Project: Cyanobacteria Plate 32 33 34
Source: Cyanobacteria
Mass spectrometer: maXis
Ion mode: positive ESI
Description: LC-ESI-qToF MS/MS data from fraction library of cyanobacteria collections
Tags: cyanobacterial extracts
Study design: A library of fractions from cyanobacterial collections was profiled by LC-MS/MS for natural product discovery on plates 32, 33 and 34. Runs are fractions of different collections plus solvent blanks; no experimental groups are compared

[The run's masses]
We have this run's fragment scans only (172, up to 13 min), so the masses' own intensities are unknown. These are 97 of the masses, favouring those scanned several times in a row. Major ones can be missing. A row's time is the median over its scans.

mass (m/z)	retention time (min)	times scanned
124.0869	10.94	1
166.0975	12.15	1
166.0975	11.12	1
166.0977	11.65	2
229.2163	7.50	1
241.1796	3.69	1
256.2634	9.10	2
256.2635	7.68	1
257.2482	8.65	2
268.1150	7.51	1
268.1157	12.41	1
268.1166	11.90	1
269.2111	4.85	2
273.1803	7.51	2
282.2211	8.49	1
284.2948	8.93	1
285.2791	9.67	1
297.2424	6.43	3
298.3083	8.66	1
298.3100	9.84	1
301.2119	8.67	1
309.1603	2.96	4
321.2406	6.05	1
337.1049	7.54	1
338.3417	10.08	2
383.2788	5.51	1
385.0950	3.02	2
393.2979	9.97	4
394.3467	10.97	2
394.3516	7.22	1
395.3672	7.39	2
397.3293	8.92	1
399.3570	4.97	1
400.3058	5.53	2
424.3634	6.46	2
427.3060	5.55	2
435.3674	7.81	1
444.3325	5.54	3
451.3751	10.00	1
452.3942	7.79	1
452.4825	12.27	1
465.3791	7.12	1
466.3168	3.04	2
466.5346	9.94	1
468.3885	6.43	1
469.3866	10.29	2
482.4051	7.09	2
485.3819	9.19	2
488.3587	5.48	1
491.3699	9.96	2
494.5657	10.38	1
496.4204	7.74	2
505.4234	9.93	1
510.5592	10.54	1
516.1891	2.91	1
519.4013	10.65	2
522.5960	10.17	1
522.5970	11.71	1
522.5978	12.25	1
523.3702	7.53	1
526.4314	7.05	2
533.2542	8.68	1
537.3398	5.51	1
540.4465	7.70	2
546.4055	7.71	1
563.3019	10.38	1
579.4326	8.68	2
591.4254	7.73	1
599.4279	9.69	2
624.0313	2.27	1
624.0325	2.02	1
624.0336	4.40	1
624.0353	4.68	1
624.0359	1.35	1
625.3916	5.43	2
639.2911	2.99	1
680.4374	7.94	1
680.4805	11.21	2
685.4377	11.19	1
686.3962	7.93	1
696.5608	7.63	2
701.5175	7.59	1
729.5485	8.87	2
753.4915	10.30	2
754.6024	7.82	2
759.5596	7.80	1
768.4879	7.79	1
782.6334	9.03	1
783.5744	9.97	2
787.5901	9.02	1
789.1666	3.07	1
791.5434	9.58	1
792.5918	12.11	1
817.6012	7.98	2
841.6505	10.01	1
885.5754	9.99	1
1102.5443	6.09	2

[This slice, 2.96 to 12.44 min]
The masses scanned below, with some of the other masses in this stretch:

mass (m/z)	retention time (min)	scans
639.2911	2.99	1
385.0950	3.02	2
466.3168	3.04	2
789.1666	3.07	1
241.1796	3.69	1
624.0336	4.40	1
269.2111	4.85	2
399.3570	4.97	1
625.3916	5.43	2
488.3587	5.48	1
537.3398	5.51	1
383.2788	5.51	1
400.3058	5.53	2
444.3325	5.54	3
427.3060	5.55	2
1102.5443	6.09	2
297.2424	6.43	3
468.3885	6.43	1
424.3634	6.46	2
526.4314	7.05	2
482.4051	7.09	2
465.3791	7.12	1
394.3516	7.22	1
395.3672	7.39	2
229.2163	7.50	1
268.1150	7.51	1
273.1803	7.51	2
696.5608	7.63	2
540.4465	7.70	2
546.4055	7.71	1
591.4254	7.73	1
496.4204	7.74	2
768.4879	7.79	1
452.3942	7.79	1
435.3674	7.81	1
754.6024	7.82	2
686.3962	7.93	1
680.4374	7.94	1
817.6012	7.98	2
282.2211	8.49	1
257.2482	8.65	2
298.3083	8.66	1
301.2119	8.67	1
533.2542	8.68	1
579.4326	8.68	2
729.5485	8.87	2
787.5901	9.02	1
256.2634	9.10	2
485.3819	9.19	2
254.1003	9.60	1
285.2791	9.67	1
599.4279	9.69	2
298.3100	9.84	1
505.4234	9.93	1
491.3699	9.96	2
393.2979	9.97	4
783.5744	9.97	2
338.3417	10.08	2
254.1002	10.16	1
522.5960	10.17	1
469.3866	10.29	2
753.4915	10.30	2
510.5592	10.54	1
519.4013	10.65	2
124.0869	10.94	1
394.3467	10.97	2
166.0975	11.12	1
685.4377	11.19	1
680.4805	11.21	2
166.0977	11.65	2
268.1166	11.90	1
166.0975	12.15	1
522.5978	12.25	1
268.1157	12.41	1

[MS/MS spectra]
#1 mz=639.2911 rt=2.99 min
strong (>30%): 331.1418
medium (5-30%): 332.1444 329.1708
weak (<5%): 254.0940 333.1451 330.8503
C38H40N4NaO4+; most likely C19H20N2O2 as [2M+Na]+. No structure assigned. Another ion of the same compound would help confirm this.

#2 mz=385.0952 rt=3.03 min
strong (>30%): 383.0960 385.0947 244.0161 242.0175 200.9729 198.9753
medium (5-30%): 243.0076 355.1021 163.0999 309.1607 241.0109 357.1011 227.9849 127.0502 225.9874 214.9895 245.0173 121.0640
Precursor loses CO to 357.1011. No confident formula. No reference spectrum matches.

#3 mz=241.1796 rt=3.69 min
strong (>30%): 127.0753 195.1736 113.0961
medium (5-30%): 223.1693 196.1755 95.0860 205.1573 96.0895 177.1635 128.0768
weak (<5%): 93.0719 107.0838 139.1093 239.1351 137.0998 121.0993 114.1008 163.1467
C14H25O3+; most likely C14H24O3 as [M+H]+. No structure assigned.
Fragment ions: 95.0860 = C7H11+; 113.0961 = C7H13O+; 127.0753 = C7H11O2+; 177.1635 = C13H21+ (loss of CH2O2 + H2O); 195.1736 = C13H23O+ (loss of CH2O2); 205.1573 = C14H21O+ (loss of 2 H2O); 223.1693 = C14H23O2+ (loss of H2O)

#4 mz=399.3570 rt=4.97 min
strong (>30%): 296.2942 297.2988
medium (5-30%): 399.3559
[M+H]+ of C23H46N2O3; probably pendecamaine, CCCCCCCCCCCCCCCC(=O)NCCC[N+](C)(C)CC(=O)[O-] or a near isomer.
Fragment ions: 296.2942 = C19H38NO+; 399.3559 = C23H47N2O3+ (precursor)

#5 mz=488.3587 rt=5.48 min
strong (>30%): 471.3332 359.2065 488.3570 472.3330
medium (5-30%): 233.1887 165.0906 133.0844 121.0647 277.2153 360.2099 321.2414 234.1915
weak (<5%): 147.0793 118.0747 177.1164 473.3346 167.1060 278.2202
[M+NH4]+ of C26H46O7, probably CC(C)(C)CC(C)(C)c1ccc(OCCOCCOCCOCCOCCOCCO)cc1.
Chance of each structure for C26H46O7 [M+NH4]+: CC(C)(C)CC(C)(C)c1ccc(OCCOCCOCCOCCOCCOCCO)cc1 75%; not listed 25%
Fragment ions: 121.0647 = C8H9O+; 147.0793 = C10H11O+; 165.0906 = C10H13O2+; 167.1060 = C10H15O2+; 233.1887 = C16H25O+ from *CCOc1ccc(C(C)(C)CC(C)(C)C)cc1; 359.2065 = C18H31O7+ from *c1ccc(OCCOCCOCCOCCOCCOCCO)cc1; 471.3332 = C26H47O7+ (loss of NH3); 488.3570 = C26H50NO7+ (precursor)

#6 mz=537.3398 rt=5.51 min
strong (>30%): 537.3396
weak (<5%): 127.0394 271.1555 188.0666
[M+Na]+ of C28H50O8; best candidate, uncertain: CC(C)(C)CC(C)(C)c1ccc(OCCOCCOCCOCCOCCOCCOCCO)cc1. This scan alone may not settle the call.
Chance of each structure for C28H50O8 [M+Na]+: CC(C)(C)CC(C)(C)c1ccc(OCCOCCOCCOCCOCCOCCOCCO)cc1 54%; not listed 46%
Fragment ions: 127.0394 = C6H7O3+; 271.1555 = C14H23O5+; 537.3396 = C28H50NaO8+ (precursor)

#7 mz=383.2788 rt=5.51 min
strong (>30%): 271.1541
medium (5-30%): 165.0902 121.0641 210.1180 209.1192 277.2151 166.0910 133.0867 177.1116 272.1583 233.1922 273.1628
[M+H]+ of C22H38O5; best candidate, uncertain: Triton X-45(n=4), CC(C)(C)CC(C)(C)c1ccc(OCCOCCOCCOCCO)cc1.
Chance of each structure for C22H38O5 [M+H]+: Triton X-45(n=4), CC(C)(C)CC(C)(C)c1ccc(OCCOCCOCCOCCO)cc1 69%; CCCCCC(C)(C)c1ccc(OCCOCCOCCOCCO)cc1 4%; not listed 27%
Fragment ions: 121.0641 = C8H9O+; 165.0902 = C10H13O2+; 271.1541 = C14H23O5+; 277.2151 = C18H29O2+

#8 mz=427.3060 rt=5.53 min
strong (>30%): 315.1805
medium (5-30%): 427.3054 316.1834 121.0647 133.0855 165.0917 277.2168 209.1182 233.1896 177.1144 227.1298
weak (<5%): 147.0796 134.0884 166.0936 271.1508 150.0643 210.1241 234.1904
[M+H]+ of C24H42O6, probably CC(C)(C)CC(C)(C)c1ccc(OCCOCCOCCOCCOCCO)cc1.
Chance of each structure for C24H42O6 [M+H]+: CC(C)(C)CC(C)(C)c1ccc(OCCOCCOCCOCCOCCO)cc1 73%; not listed 27%
Fragment ions: 121.0647 = C8H9O+; 147.0796 = C10H11O+; 165.0917 = C10H13O2+; 209.1182 = C12H17O3+; 233.1896 = C16H25O+ from *CCOc1ccc(C(C)(C)CC(C)(C)C)cc1; 277.2168 = C18H29O2+ from *CCOCCOc1ccc(C(C)(C)CC(C)(C)C)cc1; 315.1805 = C16H27O6+ from *c1ccc(OCCOCCOCCOCCOCCO)cc1; 427.3054 = C24H43O6+ (precursor)

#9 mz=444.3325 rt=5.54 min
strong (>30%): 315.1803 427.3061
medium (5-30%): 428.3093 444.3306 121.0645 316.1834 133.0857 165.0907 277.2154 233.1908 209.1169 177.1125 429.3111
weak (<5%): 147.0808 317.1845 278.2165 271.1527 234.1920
Comes out with scan 8, and the two masses fit one molecule, C24H42O6, as [M+H]+ there and [M+NH4]+ here. [M+NH4]+ of C24H42O6, probably CC(C)(C)CC(C)(C)c1ccc(OCCOCCOCCOCCOCCO)cc1.
Chance of each structure for C24H42O6 [M+NH4]+: CC(C)(C)CC(C)(C)c1ccc(OCCOCCOCCOCCOCCO)cc1 75%; CCCCCC(C)(C)c1ccc(OCCOCCOCCOCCOCCO)cc1 5%; not listed 20%
Fragment ions: 121.0645 = C8H9O+; 147.0808 = C10H11O+; 165.0907 = C10H13O2+; 209.1169 = C12H17O3+; 233.1908 = C16H25O+ from *CCOc1ccc(C(C)(C)CC(C)(C)C)cc1; 315.1803 = C16H27O6+ from *c1ccc(OCCOCCOCCOCCOCCO)cc1; 427.3061 = C24H43O6+ (loss of NH3); 444.3306 = C24H46NO6+ (precursor)

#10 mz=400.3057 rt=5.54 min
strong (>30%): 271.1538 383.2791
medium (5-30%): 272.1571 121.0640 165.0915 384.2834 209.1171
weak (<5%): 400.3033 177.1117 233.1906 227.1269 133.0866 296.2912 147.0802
Appears at about the same time as scan 7, and the two masses fit one molecule, C22H38O5, as [M+H]+ there and [M+NH4]+ here. [M+NH4]+ of C22H38O5; best candidate, uncertain: Triton X-45(n=4), CC(C)(C)CC(C)(C)c1ccc(OCCOCCOCCOCCO)cc1.
Chance of each structure for C22H38O5 [M+NH4]+: Triton X-45(n=4), CC(C)(C)CC(C)(C)c1ccc(OCCOCCOCCOCCO)cc1 68%; CCCCCC(C)(C)c1ccc(OCCOCCOCCOCCO)cc1 3%; not listed 29%
Fragment ions: 121.0640 = C8H9O+; 165.0915 = C10H13O2+; 209.1171 = C12H17O3+; 271.1538 = C14H23O5+; 383.2791 = C22H39O5+ (loss of NH3); 400.3033 = C22H42NO5+ (precursor)

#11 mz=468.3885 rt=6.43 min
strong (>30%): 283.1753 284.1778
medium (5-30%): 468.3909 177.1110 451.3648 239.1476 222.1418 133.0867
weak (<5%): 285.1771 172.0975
C24H54NO7+; most likely C24H50O7 as [M+NH4]+. No structure assigned. Likely class: Organooxygen compounds.
Chance of each structure for C24H50O7 [M+NH4]+: Hexaethylene glycol monododecyl ether, CCCCCCCCCCCCOCCOCCOCCOCCOCCOCCO 45%; CCCCCCCCCCC(C)OCCOCCOCCOCCOCCOCCO (in silico) 4%; CCCCCCCC(CCCC)OCCOCCOCCOCCOCCOCCO 3%; not listed 48%
Fragment ions: 239.1476 = C10H23O6+; 283.1753 = C12H27O7+; 451.3648 = C24H51O7+ (loss of NH3); 468.3909 = C24H54NO7+ (precursor)

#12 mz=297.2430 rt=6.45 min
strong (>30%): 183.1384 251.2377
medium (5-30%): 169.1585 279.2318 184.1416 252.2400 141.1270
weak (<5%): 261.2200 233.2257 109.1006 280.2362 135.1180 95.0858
Composition C18H33O3+; not identified further.
Fragment ions: 141.1270 = C9H17O+; 169.1585 = C11H21O+; 183.1384 = C11H19O2+; 251.2377 = C17H31O+ (loss of CH2O2); 261.2200 = C18H29O+ (loss of 2 H2O); 279.2318 = C18H31O2+ (loss of H2O)

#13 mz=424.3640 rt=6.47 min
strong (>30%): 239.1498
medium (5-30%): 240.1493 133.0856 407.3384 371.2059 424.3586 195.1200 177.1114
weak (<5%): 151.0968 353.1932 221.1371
[M+NH4]+ of C22H46O6; probably Laureth-5, CCCCCCCCCCCCOCCOCCOCCOCCOCCO or a near isomer.
Chance of each structure for C22H46O6 [M+NH4]+: Laureth-5, CCCCCCCCCCCCOCCOCCOCCOCCOCCO 42%; CCCCCCCCCCC(C)OCCOCCOCCOCCOCCO 19%; not listed 39%
Fragment ions: 151.0968 = C6H15O4+; 239.1498 = C10H23O6+; 407.3384 = C22H47O6+ (loss of NH3); 424.3586 = C22H50NO6+ (precursor)

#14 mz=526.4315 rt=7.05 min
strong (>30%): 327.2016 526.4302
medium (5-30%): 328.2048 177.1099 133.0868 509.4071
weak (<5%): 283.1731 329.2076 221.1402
C27H60NO8+; most likely C27H56O8 as [M+NH4]+. No structure assigned.
Chance of each structure for C27H56O8 [M+NH4]+: CCCCCCCCCCCC(C)OCCOCCOCCOCCOCCOCCOCCO (in silico) 7%; CCCCC(CCCC)(CCCC)OCCOCCOCCOCCOCCOCCOCCO 3%; CCCCCCC(CCCCCC)OCCOCCOCCOCCOCCOCCOCCO (in silico) 3%; CCCCCCCCCCC(CC)OCCOCCOCCOCCOCCOCCOCCO (in silico) 3%; not listed 84%
Fragment ions: 283.1731 = C12H27O7+; 327.2016 = C14H31O8+; 509.4071 = C27H57O8+ (loss of NH3); 526.4302 = C27H60NO8+ (precursor)

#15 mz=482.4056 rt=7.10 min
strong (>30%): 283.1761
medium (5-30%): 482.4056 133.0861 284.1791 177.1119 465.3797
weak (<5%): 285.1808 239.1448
C25H56NO7+; most likely C25H52O7 as [M+NH4]+. No structure assigned.
Chance of each structure for C25H52O7 [M+NH4]+: CCCCCCCCCCCCCOCCOCCOCCOCCOCCOCCO 24%; CCCCCCCCCCCC(C)OCCOCCOCCOCCOCCOCCO (in silico) 8%; not listed 68%
Fragment ions: 283.1761 = C12H27O7+; 465.3797 = C25H53O7+ (loss of NH3); 482.4056 = C25H56NO7+ (precursor)

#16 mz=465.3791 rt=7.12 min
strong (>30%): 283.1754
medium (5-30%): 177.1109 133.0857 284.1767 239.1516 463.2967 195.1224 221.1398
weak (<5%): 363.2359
Elutes with scan 15, and together they fit one molecule, C25H52O7, as [M+NH4]+ there and [M+H]+ here. That would make the ion C25H53O7+.
Chance of each structure for C25H52O7 [M+H]+: CCCCCCCCCCCCCOCCOCCOCCOCCOCCOCCO 8%; CCCCCCCCC(CCCC)OCCOCCOCCOCCOCCOCCO 4%; CCCCCCCC(CCCCC)OCCOCCOCCOCCOCCOCCO 4%; CCCCCCCCCCCC(C)OCCOCCOCCOCCOCCOCCO (in silico) 3%; not listed 81%
Fragment ions: 195.1224 = C8H19O5+; 283.1754 = C12H27O7+

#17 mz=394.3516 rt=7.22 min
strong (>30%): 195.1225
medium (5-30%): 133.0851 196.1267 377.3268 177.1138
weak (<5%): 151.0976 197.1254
C21H48NO5+; most likely C21H44O5 as [M+NH4]+. No structure assigned.
Chance of each structure for C21H44O5 [M+NH4]+: 2-[2-[2-(2-tridecoxyethoxy)ethoxy]ethoxy]ethanol, CCCCCCCCCCCCCOCCOCCOCCOCCO 43%; 2-[2-[2-(2-tridecan-7-yloxyethoxy)ethoxy]ethoxy]ethanol, CCCCCCC(CCCCCC)OCCOCCOCCOCCO 3%; CCCCCCCCCCCC(C)OCCOCCOCCOCCO (in silico) 3%; not listed 51%
Fragment ions: 195.1225 = C8H19O5+; 377.3268 = C21H45O5+ (loss of NH3)

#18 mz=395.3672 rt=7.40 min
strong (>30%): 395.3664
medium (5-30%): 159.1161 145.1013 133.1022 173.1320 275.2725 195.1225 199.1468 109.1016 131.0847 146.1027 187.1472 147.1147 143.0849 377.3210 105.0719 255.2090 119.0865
Best ion formula, uncertain: C29H47+.
Chance of each structure: Ikshusterol, CCC(CCC(C)C1CCC2C3C(O)C=C4CC(O)CCC4(C)C3CCC12C)C(C)C as [M+H-2H2O]+ 19%; Stigmast-4-ene-3,6-diol, CCC(CCC(C)C1CCC2C3CC(O)C4=CC(O)CCC4(C)C3CCC12C)C(C)C as [M+H-2H2O]+ 4%; CCC(CCC(C)C1CCC2C3C=CC4=CC=CCC4(C)C3CCC12C)C(C)C as [M+H]+ 4%; not listed 73%
Fragment ions: 109.1016 = C8H13+; 119.0865 = C9H11+; 131.0847 = C10H11+; 133.1022 = C10H13+; 143.0849 = C11H11+; 145.1013 = C11H13+; 159.1161 = C12H15+; 173.1320 = C13H17+; 187.1472 = C14H19+; 199.1468 = C15H19+; 255.2090 = C19H27+; 275.2725 = C20H35+; 395.3664 = C29H47+ (precursor)

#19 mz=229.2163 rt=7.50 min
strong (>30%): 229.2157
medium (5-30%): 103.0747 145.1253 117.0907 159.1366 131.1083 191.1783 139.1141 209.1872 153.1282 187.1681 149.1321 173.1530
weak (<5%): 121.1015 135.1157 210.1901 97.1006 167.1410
Composition C14H29O2+; not identified further. This scan alone may not settle the call.

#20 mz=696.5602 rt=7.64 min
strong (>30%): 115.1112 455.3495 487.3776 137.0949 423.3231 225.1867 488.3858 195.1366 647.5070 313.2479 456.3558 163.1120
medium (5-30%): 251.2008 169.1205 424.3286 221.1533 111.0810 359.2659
Small ions: 111.0810 C7H11O+. No confident formula. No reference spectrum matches.

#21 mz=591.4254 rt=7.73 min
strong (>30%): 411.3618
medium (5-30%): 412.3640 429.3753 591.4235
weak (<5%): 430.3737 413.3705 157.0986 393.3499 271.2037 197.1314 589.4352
C35H59O7+; most likely C35H58O7 as [M+H]+. No structure assigned.
Chance of each structure for C35H58O7 [M+H]+: CCC(CCC(C)C1CCC2C3C(=O)C=C4CC(OC5OC(CO)C(O)C(O)C5O)CCC4(C)C3CCC12C)C(C)C 47%; not listed 53%
Fragment ions: 411.3618 = C29H47O+; 429.3753 = C29H49O2+; 591.4235 = C35H59O7+ (precursor)

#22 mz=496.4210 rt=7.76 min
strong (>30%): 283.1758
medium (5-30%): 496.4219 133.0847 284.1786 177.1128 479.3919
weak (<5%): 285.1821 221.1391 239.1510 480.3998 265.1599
C26H58NO7+; most likely C26H54O7 as [M+NH4]+. No structure assigned.
Chance of each structure for C26H54O7 [M+NH4]+: 3,6,9,12,15,18-Hexaoxadotriacontan-1-ol, CCCCCCCCCCCCCCOCCOCCOCCOCCOCCOCCO 28%; CCCCCCCCCCCCC(C)OCCOCCOCCOCCOCCOCCO (in silico) 5%; not listed 67%
Fragment ions: 283.1758 = C12H27O7+; 479.3919 = C26H55O7+ (loss of NH3); 496.4219 = C26H58NO7+ (precursor)

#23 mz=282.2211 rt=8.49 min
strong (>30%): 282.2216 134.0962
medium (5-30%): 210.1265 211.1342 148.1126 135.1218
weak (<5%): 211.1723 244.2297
C20H28N+; most likely C20H27N as [M+H]+. No structure assigned.
Chance of each structure for C20H27N [M+H]+: N-phenyl-4-(2,4,4-trimethylpentan-2-yl)aniline, CC(C)(C)CC(C)(C)c1ccc(Nc2ccccc2)cc1 43%; DBDPA, CC(C)(C)c1ccc(Nc2ccc(C(C)(C)C)cc2)cc1 29%; 4-(2-methylheptan-2-yl)-N-phenylaniline, CCCCCC(C)(C)c1ccc(Nc2ccccc2)cc1 6%; not listed 22%
Fragment ions: 134.0962 = C9H12N+; 148.1126 = C10H14N+; 210.1265 = C15H16N+ (loss of C5H12); 211.1342 = C15H17N+•; 282.2216 = C20H28N+ (precursor)

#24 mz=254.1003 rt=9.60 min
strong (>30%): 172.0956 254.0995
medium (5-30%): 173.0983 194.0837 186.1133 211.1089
C10H17NNaO5+; most likely C10H17NO5 as [M+Na]+. No structure assigned.
Chance of each structure for C10H17NO5 [M+Na]+: 2-[acetyl(2-acetyloxyethyl)amino]ethyl acetate, CC(=O)OCCN(CCOC(C)=O)C(C)=O 42%; (2-acetamido-3-acetyloxybutyl) acetate, CC(=O)NC(COC(C)=O)C(C)OC(C)=O 4%; CC(=O)OCC(COC(C)=O)N(C)C(C)=O (in silico) 3%; not listed 51%
Fragment ions: 172.0956 = C8H14NO3+ (loss of C2H3NaO2); 186.1133 = C9H16NO3+ (loss of CHNaO2); 254.0995 = C10H17NNaO5+ (precursor)

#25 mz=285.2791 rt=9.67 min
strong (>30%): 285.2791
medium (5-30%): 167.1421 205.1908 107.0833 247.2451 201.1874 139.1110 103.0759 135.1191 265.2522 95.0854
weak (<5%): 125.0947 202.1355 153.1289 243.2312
C18H37O2+; most likely C18H36O2 as [M+H]+. No structure assigned.

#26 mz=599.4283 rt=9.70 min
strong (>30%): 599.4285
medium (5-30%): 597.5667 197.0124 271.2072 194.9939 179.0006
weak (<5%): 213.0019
Best ion formula, uncertain: C35H60NaO6+. Another ion of the same compound would help confirm this.

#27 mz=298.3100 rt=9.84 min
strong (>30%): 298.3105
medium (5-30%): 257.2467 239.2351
Best ion formula, uncertain: C19H40NO+. This scan alone may not settle the call.

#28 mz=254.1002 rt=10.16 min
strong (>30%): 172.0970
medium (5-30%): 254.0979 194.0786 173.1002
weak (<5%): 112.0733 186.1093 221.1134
C10H17NNaO5+; most likely C10H17NO5 as [M+Na]+. No structure assigned.
Chance of each structure for C10H17NO5 [M+Na]+: 2-[acetyl(2-acetyloxyethyl)amino]ethyl acetate, CC(=O)OCCN(CCOC(C)=O)C(C)=O 42%; (2-acetamido-3-acetyloxybutyl) acetate, CC(=O)NC(COC(C)=O)C(C)OC(C)=O 4%; CC(=O)OCC(COC(C)=O)N(C)C(C)=O (in silico) 3%; not listed 51%
Fragment ions: 112.0733 = C4H11NNaO+; 172.0970 = C8H14NO3+ (loss of C2H3NaO2); 194.0786 = C8H13NNaO3+ (loss of C2H4O2); 254.0979 = C10H17NNaO5+ (precursor)

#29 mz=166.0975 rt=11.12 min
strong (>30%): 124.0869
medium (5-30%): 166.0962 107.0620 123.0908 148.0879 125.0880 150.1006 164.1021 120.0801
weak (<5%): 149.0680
C8H12N3O+; most likely C8H11N3O as [M+H]+. No structure assigned.
Fragment ions: 123.0908 = C7H11N2+ (loss of HNCO); 124.0869 = C6H10N3+ (loss of C2H2O); 148.0879 = C8H10N3+ (loss of H2O); 166.0962 = C8H12N3O+ (precursor)

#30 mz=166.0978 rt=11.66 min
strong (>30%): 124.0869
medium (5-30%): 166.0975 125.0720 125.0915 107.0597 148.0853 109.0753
C8H12N3O+; most likely C8H11N3O as [M+H]+. No structure assigned. Likely class: Organonitrogen compounds.
Chance of each structure for C8H11N3O [M+H]+: N-(4,6-dimethylpyrimidin-2-yl)acetamide, CC(=O)Nc1nc(C)cc(C)n1 5%; N-(2,5-dimethylpyrimidin-4-yl)acetamide, CC(=O)Nc1nc(C)ncc1C (in silico) 5%; not listed 90%
Fragment ions: 107.0597 = C6H7N2+ (loss of C2H5NO); 109.0753 = C6H9N2+ (loss of C2H3NO); 124.0869 = C6H10N3+ (loss of C2H2O); 166.0975 = C8H12N3O+ (precursor)

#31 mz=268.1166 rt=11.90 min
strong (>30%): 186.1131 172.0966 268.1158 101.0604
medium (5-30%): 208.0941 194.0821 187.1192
C11H19NNaO5+; most likely C11H19NO5 as [M+Na]+. No structure assigned.
Chance of each structure for C11H19NO5 [M+Na]+: CCC(=O)OCCN(CCOC(C)=O)C(C)=O (in silico) 11%; 2-[formyl(2-propanoyloxyethyl)amino]ethyl propanoate, CCC(=O)OCCN(C=O)CCOC(=O)CC 9%; not listed 80%
Fragment ions: 101.0604 = C5H9O2+; 172.0966 = C8H14NO3+ (loss of C3H5NaO2); 186.1131 = C9H16NO3+ (loss of C2H3NaO2); 194.0821 = C10H12NO3+; 208.0941 = C9H15NNaO3+ (loss of C2H4O2); 268.1158 = C11H19NNaO5+ (precursor)

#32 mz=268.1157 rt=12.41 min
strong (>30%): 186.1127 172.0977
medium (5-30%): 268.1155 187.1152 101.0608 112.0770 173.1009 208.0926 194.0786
C11H19NNaO5+; most likely C11H19NO5 as [M+Na]+. No structure assigned. Likely class: Carboxylic acids and derivatives.
Chance of each structure for C11H19NO5 [M+Na]+: CCC(=O)OCCN(CCOC(C)=O)C(C)=O (in silico) 11%; 2-[formyl(2-propanoyloxyethyl)amino]ethyl propanoate, CCC(=O)OCCN(C=O)CCOC(=O)CC 9%; not listed 80%
Fragment ions: 172.0977 = C8H14NO3+ (loss of C3H5NaO2); 186.1127 = C9H16NO3+ (loss of C2H3NaO2); 194.0786 = C8H13NNaO3+ (loss of C3H6O2); 268.1155 = C11H19NNaO5+ (precursor)

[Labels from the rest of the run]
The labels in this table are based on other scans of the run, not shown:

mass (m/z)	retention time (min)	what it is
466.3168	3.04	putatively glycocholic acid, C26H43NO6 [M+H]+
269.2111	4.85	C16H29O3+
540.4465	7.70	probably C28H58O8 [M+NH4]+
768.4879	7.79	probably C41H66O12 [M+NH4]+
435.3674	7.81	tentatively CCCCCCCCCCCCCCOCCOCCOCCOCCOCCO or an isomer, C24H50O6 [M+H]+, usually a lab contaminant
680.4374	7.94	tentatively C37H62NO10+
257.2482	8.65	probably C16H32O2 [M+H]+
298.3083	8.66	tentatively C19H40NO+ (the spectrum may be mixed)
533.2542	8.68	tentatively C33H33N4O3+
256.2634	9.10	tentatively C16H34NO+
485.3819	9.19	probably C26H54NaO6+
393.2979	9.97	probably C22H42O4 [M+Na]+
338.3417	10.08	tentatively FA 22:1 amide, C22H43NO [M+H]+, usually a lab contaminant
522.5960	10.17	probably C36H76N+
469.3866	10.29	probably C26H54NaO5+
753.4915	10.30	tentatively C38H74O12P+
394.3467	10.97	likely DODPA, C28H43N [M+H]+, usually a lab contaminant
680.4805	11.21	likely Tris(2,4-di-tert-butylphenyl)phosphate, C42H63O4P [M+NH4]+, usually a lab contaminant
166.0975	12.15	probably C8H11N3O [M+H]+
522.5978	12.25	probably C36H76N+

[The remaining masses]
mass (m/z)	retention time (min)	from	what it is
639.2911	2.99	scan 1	probably C19H20N2O2 [2M+Na]+
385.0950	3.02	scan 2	no label
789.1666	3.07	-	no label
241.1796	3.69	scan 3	probably C14H24O3 [M+H]+
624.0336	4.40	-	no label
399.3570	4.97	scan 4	likely pendecamaine or an isomer, C23H46N2O3 [M+H]+, usually a lab contaminant
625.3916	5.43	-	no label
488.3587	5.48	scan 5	likely CC(C)(C)CC(C)(C)c1ccc(OCCOCCOCCOCCOCCOCCO)cc1, C26H46O7 [M+NH4]+, usually a lab contaminant
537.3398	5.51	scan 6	tentatively CC(C)(C)CC(C)(C)c1ccc(OCCOCCOCCOCCOCCOCCOCCO)cc1, C28H50O8 [M+Na]+, usually a lab contaminant
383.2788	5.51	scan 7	tentatively Triton X-45(n=4), C22H38O5 [M+H]+, usually a lab contaminant
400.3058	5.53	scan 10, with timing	probably [M+NH4]+ of the molecule that gives 383.2788 (tentatively Triton X-45(n=4)), usually a lab contaminant
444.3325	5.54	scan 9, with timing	probably [M+NH4]+ of the molecule that gives 427.3060 (likely CC(C)(C)CC(C)(C)c1ccc(OCCOCCOCCOCCOCCO)cc1), usually a lab contaminant
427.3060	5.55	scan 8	likely CC(C)(C)CC(C)(C)c1ccc(OCCOCCOCCOCCOCCO)cc1, C24H42O6 [M+H]+, usually a lab contaminant
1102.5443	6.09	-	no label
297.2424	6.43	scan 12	C18H33O3+
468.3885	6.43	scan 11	probably C24H50O7 [M+NH4]+
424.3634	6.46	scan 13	likely Laureth-5 or an isomer, C22H46O6 [M+NH4]+, usually a lab contaminant
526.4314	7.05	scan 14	probably C27H56O8 [M+NH4]+
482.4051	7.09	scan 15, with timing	probably [M+NH4]+ of the molecule that gives 465.3791 (C25H52O7)
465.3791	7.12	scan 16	probably C25H52O7 [M+H]+
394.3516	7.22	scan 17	probably C21H44O5 [M+NH4]+
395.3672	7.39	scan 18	tentatively C29H47+
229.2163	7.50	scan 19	probably C14H29O2+
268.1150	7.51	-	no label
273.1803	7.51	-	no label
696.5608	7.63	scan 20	no label
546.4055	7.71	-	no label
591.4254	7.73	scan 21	probably C35H58O7 [M+H]+
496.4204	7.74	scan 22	probably C26H54O7 [M+NH4]+
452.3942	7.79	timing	probably [M+NH4]+ of the molecule that gives 435.3674 (tentatively CCCCCCCCCCCCCCOCCOCCOCCOCCOCCO or an isomer), usually a lab contaminant
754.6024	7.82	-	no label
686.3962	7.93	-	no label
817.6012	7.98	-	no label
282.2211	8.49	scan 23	probably C20H27N [M+H]+
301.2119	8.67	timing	probably [M+2Na-H]+ of the molecule that gives 257.2482 (C16H32O2)
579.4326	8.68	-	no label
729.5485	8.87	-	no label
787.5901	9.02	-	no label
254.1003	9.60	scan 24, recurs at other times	probably C10H17NO5 [M+Na]+ (perhaps background, or a peak's tail)
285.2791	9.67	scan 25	probably C18H36O2 [M+H]+
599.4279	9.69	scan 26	tentatively C35H60NaO6+
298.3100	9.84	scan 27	tentatively C19H40NO+
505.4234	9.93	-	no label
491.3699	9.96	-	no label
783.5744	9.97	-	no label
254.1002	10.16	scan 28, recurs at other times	probably C10H17NO5 [M+Na]+ (perhaps background, or a peak's tail)
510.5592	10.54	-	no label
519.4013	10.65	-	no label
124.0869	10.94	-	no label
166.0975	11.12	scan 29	probably C8H11N3O [M+H]+
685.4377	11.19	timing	probably [M+Na]+ of the molecule that gives 680.4805 (likely Tris(2,4-di-tert-butylphenyl)phosphate), usually a lab contaminant
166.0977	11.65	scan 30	probably C8H11N3O [M+H]+
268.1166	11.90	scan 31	probably C11H19NO5 [M+Na]+
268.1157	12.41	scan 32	probably C11H19NO5 [M+Na]+

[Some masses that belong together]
- At 5.51 min, 2 masses probably come from one molecule, tentatively Triton X-45(n=4) (C22H38O5), usually a lab contaminant: 383.2788 [M+H]+ and 400.3058 [M+NH4]+.
- At 5.55 min, 2 masses probably come from one molecule, likely CC(C)(C)CC(C)(C)c1ccc(OCCOCCOCCOCCOCCO)cc1 (C24H42O6), usually a lab contaminant: 427.3060 [M+H]+ and 444.3325 [M+NH4]+.
- At 7.12 min, 2 masses probably come from one molecule, C25H52O7: 465.3791 [M+H]+ and 482.4051 [M+NH4]+.
- At 7.81 min, 2 masses probably come from one molecule, tentatively CCCCCCCCCCCCCCOCCOCCOCCOCCOCCO or an isomer (C24H50O6), usually a lab contaminant: 435.3674 [M+H]+ and 452.3942 [M+NH4]+.
- At 8.65 min, 2 masses probably come from one molecule, C16H32O2: 257.2482 [M+H]+ and 301.2119 [M+2Na-H]+.
- At 11.21 min, 2 masses probably come from one molecule, likely Tris(2,4-di-tert-butylphenyl)phosphate (C42H63O4P), usually a lab contaminant: 680.4805 [M+NH4]+ and 685.4377 [M+Na]+.